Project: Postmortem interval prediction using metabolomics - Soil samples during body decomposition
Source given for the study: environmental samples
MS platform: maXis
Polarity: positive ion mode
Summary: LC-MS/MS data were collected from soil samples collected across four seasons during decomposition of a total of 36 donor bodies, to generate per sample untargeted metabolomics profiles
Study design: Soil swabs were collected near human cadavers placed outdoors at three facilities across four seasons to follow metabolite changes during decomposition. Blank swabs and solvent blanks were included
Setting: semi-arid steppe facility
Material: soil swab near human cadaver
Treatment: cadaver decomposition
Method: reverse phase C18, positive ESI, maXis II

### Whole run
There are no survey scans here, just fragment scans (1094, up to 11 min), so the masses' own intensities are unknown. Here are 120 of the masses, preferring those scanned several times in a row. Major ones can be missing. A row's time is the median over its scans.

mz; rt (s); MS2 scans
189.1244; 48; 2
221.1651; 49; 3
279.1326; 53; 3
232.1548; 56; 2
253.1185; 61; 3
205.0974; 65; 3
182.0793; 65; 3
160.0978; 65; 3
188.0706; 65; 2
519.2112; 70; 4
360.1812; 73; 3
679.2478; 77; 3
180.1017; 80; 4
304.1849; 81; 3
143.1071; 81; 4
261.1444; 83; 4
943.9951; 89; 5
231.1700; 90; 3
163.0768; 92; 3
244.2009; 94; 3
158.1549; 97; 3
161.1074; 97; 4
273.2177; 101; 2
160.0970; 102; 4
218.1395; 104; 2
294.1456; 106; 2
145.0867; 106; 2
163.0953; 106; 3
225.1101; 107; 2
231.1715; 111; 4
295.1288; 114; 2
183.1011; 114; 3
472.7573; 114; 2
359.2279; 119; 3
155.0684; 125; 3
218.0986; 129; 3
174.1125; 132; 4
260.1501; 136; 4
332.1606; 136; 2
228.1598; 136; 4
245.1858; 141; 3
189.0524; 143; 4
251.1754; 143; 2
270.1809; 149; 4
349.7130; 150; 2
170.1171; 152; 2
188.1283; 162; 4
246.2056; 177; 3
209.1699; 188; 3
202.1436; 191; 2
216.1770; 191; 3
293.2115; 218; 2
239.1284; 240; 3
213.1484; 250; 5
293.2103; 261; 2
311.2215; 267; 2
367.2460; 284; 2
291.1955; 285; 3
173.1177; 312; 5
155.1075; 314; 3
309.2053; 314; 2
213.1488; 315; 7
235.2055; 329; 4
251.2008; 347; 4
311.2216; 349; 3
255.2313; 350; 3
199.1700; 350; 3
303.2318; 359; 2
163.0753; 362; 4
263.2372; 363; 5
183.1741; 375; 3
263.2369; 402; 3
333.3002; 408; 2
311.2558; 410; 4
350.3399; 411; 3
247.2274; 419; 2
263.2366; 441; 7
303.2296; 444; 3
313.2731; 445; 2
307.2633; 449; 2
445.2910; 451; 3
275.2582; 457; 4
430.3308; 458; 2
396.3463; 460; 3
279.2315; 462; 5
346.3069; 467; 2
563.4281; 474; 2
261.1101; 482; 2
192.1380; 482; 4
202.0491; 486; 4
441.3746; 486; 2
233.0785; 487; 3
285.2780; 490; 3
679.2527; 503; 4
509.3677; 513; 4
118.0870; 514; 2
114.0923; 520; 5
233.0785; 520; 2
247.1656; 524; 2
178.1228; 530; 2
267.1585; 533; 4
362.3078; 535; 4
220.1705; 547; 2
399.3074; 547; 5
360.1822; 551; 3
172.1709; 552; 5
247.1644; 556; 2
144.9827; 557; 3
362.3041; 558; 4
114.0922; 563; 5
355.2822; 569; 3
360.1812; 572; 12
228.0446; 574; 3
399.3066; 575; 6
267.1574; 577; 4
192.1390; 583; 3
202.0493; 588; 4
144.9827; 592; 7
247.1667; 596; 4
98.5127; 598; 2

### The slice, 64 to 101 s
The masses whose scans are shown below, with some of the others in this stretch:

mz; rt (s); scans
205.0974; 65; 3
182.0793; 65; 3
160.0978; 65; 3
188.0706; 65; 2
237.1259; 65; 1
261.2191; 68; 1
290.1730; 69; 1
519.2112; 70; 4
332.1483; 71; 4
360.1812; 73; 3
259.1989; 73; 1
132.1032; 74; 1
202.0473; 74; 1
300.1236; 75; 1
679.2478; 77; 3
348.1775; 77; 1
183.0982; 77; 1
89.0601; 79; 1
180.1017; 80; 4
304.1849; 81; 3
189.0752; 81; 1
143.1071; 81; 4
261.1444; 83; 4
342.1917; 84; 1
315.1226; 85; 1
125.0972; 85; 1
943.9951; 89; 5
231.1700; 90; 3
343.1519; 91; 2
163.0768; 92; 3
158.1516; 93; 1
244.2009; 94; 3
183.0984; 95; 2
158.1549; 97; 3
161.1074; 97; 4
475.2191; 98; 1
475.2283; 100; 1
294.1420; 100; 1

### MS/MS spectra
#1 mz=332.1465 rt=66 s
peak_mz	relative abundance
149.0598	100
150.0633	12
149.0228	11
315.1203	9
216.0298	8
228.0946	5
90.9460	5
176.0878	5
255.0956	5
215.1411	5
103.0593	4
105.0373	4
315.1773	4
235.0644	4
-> Tentatively Diethylene glycol dibenzoate, O=C(OCCOCCOC(=O)c1ccccc1)c1ccccc1 or a related isomer (C18H18O5, [M+NH4]+). Estimated probability 0.52.
Candidates for C18H18O5 [M+NH4]+, with the chance of each:
- 0.36 Diethylene glycol dibenzoate, O=C(OCCOCCOC(=O)c1ccccc1)c1ccccc1
- 0.64 something else
Fragment ions:
- 149.0228 = C8H5O3+
- 149.0598 = C9H9O2+
- 215.1411 = C15H19O+
- 216.0298 = C11H6NO4+
- 315.1203 = C18H19O5+ (loss of NH3)

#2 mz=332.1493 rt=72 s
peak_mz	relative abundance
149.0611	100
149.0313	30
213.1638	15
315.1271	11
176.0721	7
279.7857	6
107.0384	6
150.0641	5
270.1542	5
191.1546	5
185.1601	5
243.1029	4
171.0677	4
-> Composition C18H22NO5+; not identified further. Estimated probability 0.98.
Fragment ions:
- 149.0611 = C9H9O2+
- 176.0721 = C10H10NO2+
- 213.1638 = C16H21+
- 243.1029 = C15H15O3+ (loss of C3H7NO2)

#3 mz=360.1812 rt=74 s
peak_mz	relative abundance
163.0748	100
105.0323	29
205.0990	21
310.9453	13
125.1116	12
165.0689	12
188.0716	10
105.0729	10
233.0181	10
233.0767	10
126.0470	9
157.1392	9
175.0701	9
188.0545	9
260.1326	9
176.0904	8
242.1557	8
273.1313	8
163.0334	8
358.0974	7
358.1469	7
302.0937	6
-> Tentative composition C20H26NO5+. Estimated probability 0.69.
Fragment ions:
- 105.0323 = C7H5O+
- 163.0748 = C10H11O2+
- 165.0689 = C13H9+
- 176.0904 = C7H14NO4+
- 188.0545 = C7H10NO5+
- 188.0716 = C11H10NO2+
- 242.1557 = C16H20NO+

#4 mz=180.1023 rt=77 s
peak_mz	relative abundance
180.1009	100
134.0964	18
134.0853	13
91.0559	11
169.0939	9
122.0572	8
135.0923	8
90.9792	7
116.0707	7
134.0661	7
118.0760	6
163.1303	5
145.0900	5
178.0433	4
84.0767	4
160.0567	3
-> Ion C10H14NO2+, likely [M+H]+ of C10H13NO2; structure open.

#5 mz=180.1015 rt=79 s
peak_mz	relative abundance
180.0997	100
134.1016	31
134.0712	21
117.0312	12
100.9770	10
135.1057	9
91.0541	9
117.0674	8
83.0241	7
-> Composition C10H14NO2+; not identified further.

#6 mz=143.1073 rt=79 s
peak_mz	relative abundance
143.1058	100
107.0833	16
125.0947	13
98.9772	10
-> Composition C8H15O2+; not identified further. This scan alone may not settle the call.

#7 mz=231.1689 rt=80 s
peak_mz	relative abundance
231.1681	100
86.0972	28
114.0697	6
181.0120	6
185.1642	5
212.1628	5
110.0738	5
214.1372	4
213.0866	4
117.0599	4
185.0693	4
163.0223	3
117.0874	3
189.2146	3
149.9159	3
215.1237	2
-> Precursor loses CH2O2 to 185.1642. Low-mass fragments fit 86.0972 C5H12N+. Tentative formulas, best first: C11H23N2O3+ 0.28. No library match.

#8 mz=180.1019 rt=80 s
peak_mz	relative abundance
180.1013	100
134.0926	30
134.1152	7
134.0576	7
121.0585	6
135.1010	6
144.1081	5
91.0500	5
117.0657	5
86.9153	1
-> Composition C10H14NO2+; not identified further.

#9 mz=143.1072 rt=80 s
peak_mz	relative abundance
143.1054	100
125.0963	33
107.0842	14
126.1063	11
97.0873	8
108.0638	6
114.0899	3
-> Ion C8H15O2+, likely [M+H]+ of C8H14O2; structure open. Estimated probability 0.95.
Candidates for C8H14O2 [M+H]+, with the chance of each:
- 0.47 gamma-Octanolactone, CCCCC1CCC(=O)O1
- 0.06 4-hydroxy-2,4-dimethylcyclohexan-1-one, CC1CC(C)(O)CCC1=O
- 0.03 6a-ethyl-3,3a,5,6-tetrahydro-2H-furo[3,2-b]furan, CCC12CCOC1CCO2
- 0.44 something else
Fragment ions:
- 107.0842 = C8H11+ (loss of 2 H2O)
- 125.0963 = C8H13O+ (loss of H2O)
- 143.1054 = C8H15O2+ (precursor)

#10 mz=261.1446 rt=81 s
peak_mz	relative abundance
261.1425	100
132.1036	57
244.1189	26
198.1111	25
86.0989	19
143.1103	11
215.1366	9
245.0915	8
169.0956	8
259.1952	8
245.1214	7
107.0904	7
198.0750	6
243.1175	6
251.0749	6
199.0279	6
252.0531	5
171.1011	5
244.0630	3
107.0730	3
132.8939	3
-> Ion C11H21N2O5+, likely [M+H]+ of C11H20N2O5; structure open. Estimated probability 0.98. Likely class: Carboxylic acids and derivatives.
Fragment ions:
- 132.1036 = C6H14NO2+
- 169.0956 = C8H13N2O2+ (loss of C3H8O3)
- 171.1011 = C9H15O3+ (loss of C2H6N2O2)
- 198.0750 = C9H12NO4+
- 198.1111 = C10H16NO3+ (loss of CH5NO2)
- 215.1366 = C10H19N2O3+ (loss of CH2O2)
- 244.1189 = C11H18NO5+ (loss of NH3)
- 261.1425 = C11H21N2O5+ (precursor)

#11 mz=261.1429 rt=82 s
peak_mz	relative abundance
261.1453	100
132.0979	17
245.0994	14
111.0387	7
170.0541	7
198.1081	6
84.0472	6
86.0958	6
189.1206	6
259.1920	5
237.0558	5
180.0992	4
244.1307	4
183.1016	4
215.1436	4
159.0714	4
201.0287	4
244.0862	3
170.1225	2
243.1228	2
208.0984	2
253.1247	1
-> Composition C11H21N2O5+; not identified further. This scan alone may not settle the call.

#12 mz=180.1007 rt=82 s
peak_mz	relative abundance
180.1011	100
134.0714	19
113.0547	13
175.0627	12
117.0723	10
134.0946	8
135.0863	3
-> Tentative composition C10H14NO2+.

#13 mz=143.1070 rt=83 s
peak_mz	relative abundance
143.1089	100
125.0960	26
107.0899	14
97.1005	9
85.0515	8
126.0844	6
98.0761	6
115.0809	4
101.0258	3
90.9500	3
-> Precursor loses H2O to 125.0960. Low-mass fragments fit 97.1005 C7H13+. No confident formula. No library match.

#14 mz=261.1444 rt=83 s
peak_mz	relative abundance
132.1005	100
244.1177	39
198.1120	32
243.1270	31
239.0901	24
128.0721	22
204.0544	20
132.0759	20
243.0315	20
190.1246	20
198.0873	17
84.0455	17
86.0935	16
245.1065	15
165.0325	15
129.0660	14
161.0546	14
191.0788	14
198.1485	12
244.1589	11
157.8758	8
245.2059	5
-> Precursor loses NH3 to 244.1177, C5H7NO3 to 132.1005. Tentative formulas, best first: C11H21N2O5+ 0.58. The first would be C11H20N2O5 as [M+H]+. Under C11H21N2O5+: assigned ions: 244.1177 C11H18NO5+, 198.1120 C10H16NO3+, 161.0546 C5H9N2O4+, 132.1005 C6H14NO2+, 129.0660 C5H9N2O2+, 128.0721 C6H10NO2+, 84.0455 C4H6NO+. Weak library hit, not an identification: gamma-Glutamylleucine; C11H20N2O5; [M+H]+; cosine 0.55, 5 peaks.

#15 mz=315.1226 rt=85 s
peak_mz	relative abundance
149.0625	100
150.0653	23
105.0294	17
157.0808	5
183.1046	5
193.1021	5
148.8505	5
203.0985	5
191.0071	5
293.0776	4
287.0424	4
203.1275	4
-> Tentative composition C18H19O5+. This scan alone may not settle the call. Some main peaks are unassigned, so the spectrum may be mixed.

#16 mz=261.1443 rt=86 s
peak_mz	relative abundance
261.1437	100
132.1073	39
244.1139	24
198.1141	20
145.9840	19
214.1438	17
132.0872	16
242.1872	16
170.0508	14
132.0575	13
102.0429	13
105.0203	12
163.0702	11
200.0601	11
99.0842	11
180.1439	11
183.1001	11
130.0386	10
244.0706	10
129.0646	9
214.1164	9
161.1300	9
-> Composition C11H21N2O5+; not identified further. This scan alone may not settle the call.

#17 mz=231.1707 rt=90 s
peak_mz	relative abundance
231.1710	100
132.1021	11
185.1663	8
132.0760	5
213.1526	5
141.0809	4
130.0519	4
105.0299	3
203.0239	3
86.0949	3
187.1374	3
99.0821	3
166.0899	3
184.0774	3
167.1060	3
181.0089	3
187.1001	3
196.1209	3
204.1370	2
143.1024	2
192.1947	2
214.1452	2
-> Precursor loses NH3 to 214.1452, CH2O2 to 185.1663. Low-mass fragments fit 99.0821 C6H11O+, 86.0949 C5H12N+. No confident formula. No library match.

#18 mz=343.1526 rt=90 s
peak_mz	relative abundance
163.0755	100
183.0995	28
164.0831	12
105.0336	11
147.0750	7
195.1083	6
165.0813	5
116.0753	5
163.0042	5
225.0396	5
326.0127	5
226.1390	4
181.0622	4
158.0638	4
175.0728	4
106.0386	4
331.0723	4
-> [M+H]+ of C20H22O5; best candidate, uncertain: Di(propylene glycol) dibenzoate, CC(COCC(C)OC(=O)c1ccccc1)OC(=O)c1ccccc1. Estimated probability 0.54. Likely class: Benzene and substituted derivatives.
Candidates for C20H22O5 [M+H]+, with the chance of each:
- 0.54 Di(propylene glycol) dibenzoate, CC(COCC(C)OC(=O)c1ccccc1)OC(=O)c1ccccc1
- 0.20 2-(2-benzoyloxypropoxy)propyl benzoate, CC(COC(=O)c1ccccc1)OCC(C)OC(=O)c1ccccc1
- 0.06 3-(3-benzoyloxypropoxy)propyl benzoate, O=C(OCCCOCCCOC(=O)c1ccccc1)c1ccccc1
- 0.06 2-(1-benzoyloxypropan-2-yloxy)propyl benzoate, CC(COC(=O)c1ccccc1)OC(C)COC(=O)c1ccccc1
- 0.14 something else
Fragment ions:
- 105.0336 = C7H5O+
- 163.0755 = C10H11O2+
- 183.0995 = C10H15O3+

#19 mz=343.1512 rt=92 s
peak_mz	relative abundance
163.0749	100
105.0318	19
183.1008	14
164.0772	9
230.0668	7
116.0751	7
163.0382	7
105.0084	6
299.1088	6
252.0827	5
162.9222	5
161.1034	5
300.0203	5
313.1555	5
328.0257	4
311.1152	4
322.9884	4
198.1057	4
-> [M+H]+ of C20H22O5; best candidate, uncertain: Di(propylene glycol) dibenzoate, CC(COCC(C)OC(=O)c1ccccc1)OC(=O)c1ccccc1. Estimated probability 0.58.
Candidates for C20H22O5 [M+H]+, with the chance of each:
- 0.58 Di(propylene glycol) dibenzoate, CC(COCC(C)OC(=O)c1ccccc1)OC(=O)c1ccccc1
- 0.09 2-(2-benzoyloxypropoxy)propyl benzoate, CC(COC(=O)c1ccccc1)OCC(C)OC(=O)c1ccccc1
- 0.06 3-(3-benzoyloxypropoxy)propyl benzoate, O=C(OCCCOCCCOC(=O)c1ccccc1)c1ccccc1
- 0.27 something else
Fragment ions:
- 105.0318 = C7H5O+
- 163.0382 = C9H7O3+
- 163.0749 = C10H11O2+
- 183.1008 = C10H15O3+

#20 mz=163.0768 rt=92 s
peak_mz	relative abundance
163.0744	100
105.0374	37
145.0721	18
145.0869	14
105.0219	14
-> Tentative composition C10H11O2+. This scan alone may not settle the call.

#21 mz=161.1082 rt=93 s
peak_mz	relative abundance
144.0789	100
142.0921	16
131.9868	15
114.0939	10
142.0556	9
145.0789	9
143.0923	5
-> Tentative formulas, best first: C10H13N2+ 0.72. The first would be C10H12N2 as [M+H]+. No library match.

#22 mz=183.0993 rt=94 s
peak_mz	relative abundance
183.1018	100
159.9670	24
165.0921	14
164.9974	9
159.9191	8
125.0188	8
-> Tentative composition C10H15O3+. This scan alone may not settle the call.

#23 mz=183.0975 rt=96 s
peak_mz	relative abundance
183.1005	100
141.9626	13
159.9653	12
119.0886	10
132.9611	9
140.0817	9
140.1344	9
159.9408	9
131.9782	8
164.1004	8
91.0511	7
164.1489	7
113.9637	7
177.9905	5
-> Reads as inorganic or metal-containing ion. This scan alone may not settle the call. Estimated probability 0.75.

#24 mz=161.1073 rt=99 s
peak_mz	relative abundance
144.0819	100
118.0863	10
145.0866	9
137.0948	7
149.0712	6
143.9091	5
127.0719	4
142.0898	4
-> Precursor loses NH3 to 144.0819. Tentative formulas, best first: C10H13N2+ 0.83. The first would be C10H12N2 as [M+H]+. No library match.

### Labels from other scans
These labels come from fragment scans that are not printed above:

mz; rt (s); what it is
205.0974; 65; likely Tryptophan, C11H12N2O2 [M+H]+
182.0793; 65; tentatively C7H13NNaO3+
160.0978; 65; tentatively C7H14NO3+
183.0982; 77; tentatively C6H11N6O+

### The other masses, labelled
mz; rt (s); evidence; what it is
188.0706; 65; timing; probably [M+H-NH3]+ of the molecule that gives 205.0974 (likely Tryptophan)
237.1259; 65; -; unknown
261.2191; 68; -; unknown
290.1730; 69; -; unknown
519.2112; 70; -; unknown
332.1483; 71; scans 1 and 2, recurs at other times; tentatively Diethylene glycol dibenzoate or an isomer, C18H18O5 [M+NH4]+, usually a lab contaminant (perhaps background, or a peak's tail)
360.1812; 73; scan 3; tentatively C20H26NO5+
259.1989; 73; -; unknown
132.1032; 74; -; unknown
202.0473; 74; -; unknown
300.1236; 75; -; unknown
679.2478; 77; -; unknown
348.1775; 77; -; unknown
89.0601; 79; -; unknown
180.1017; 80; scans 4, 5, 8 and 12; probably C10H13NO2 [M+H]+
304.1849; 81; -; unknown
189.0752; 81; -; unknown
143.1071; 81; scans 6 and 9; probably C8H14O2 [M+H]+
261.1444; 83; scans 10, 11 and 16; probably C11H20N2O5 [M+H]+
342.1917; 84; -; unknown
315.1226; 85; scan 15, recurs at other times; tentatively C18H19O5+ (the spectrum may be mixed) (perhaps background, or a peak's tail)
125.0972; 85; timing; probably [M+H-H2O]+ of the molecule that gives 143.1071 (C8H14O2)
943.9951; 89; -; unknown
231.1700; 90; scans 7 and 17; unknown
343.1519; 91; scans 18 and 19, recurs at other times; tentatively Di(propylene glycol) dibenzoate, C20H22O5 [M+H]+, usually a lab contaminant (perhaps background, or a peak's tail)
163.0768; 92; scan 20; tentatively C10H11O2+
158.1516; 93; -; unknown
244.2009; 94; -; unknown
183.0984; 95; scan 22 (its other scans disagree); tentatively C10H15O3+
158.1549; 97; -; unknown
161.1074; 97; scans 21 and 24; unknown
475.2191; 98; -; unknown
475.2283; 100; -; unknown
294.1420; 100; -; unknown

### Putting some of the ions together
- At 65 s, 2 masses probably come from one molecule, likely Tryptophan (C11H12N2O2): 205.0974 [M+H]+ and 188.0706 [M+H-NH3]+.
- At 81 s, 2 masses probably come from one molecule, C8H14O2: 143.1071 [M+H]+ and 125.0972 [M+H-H2O]+.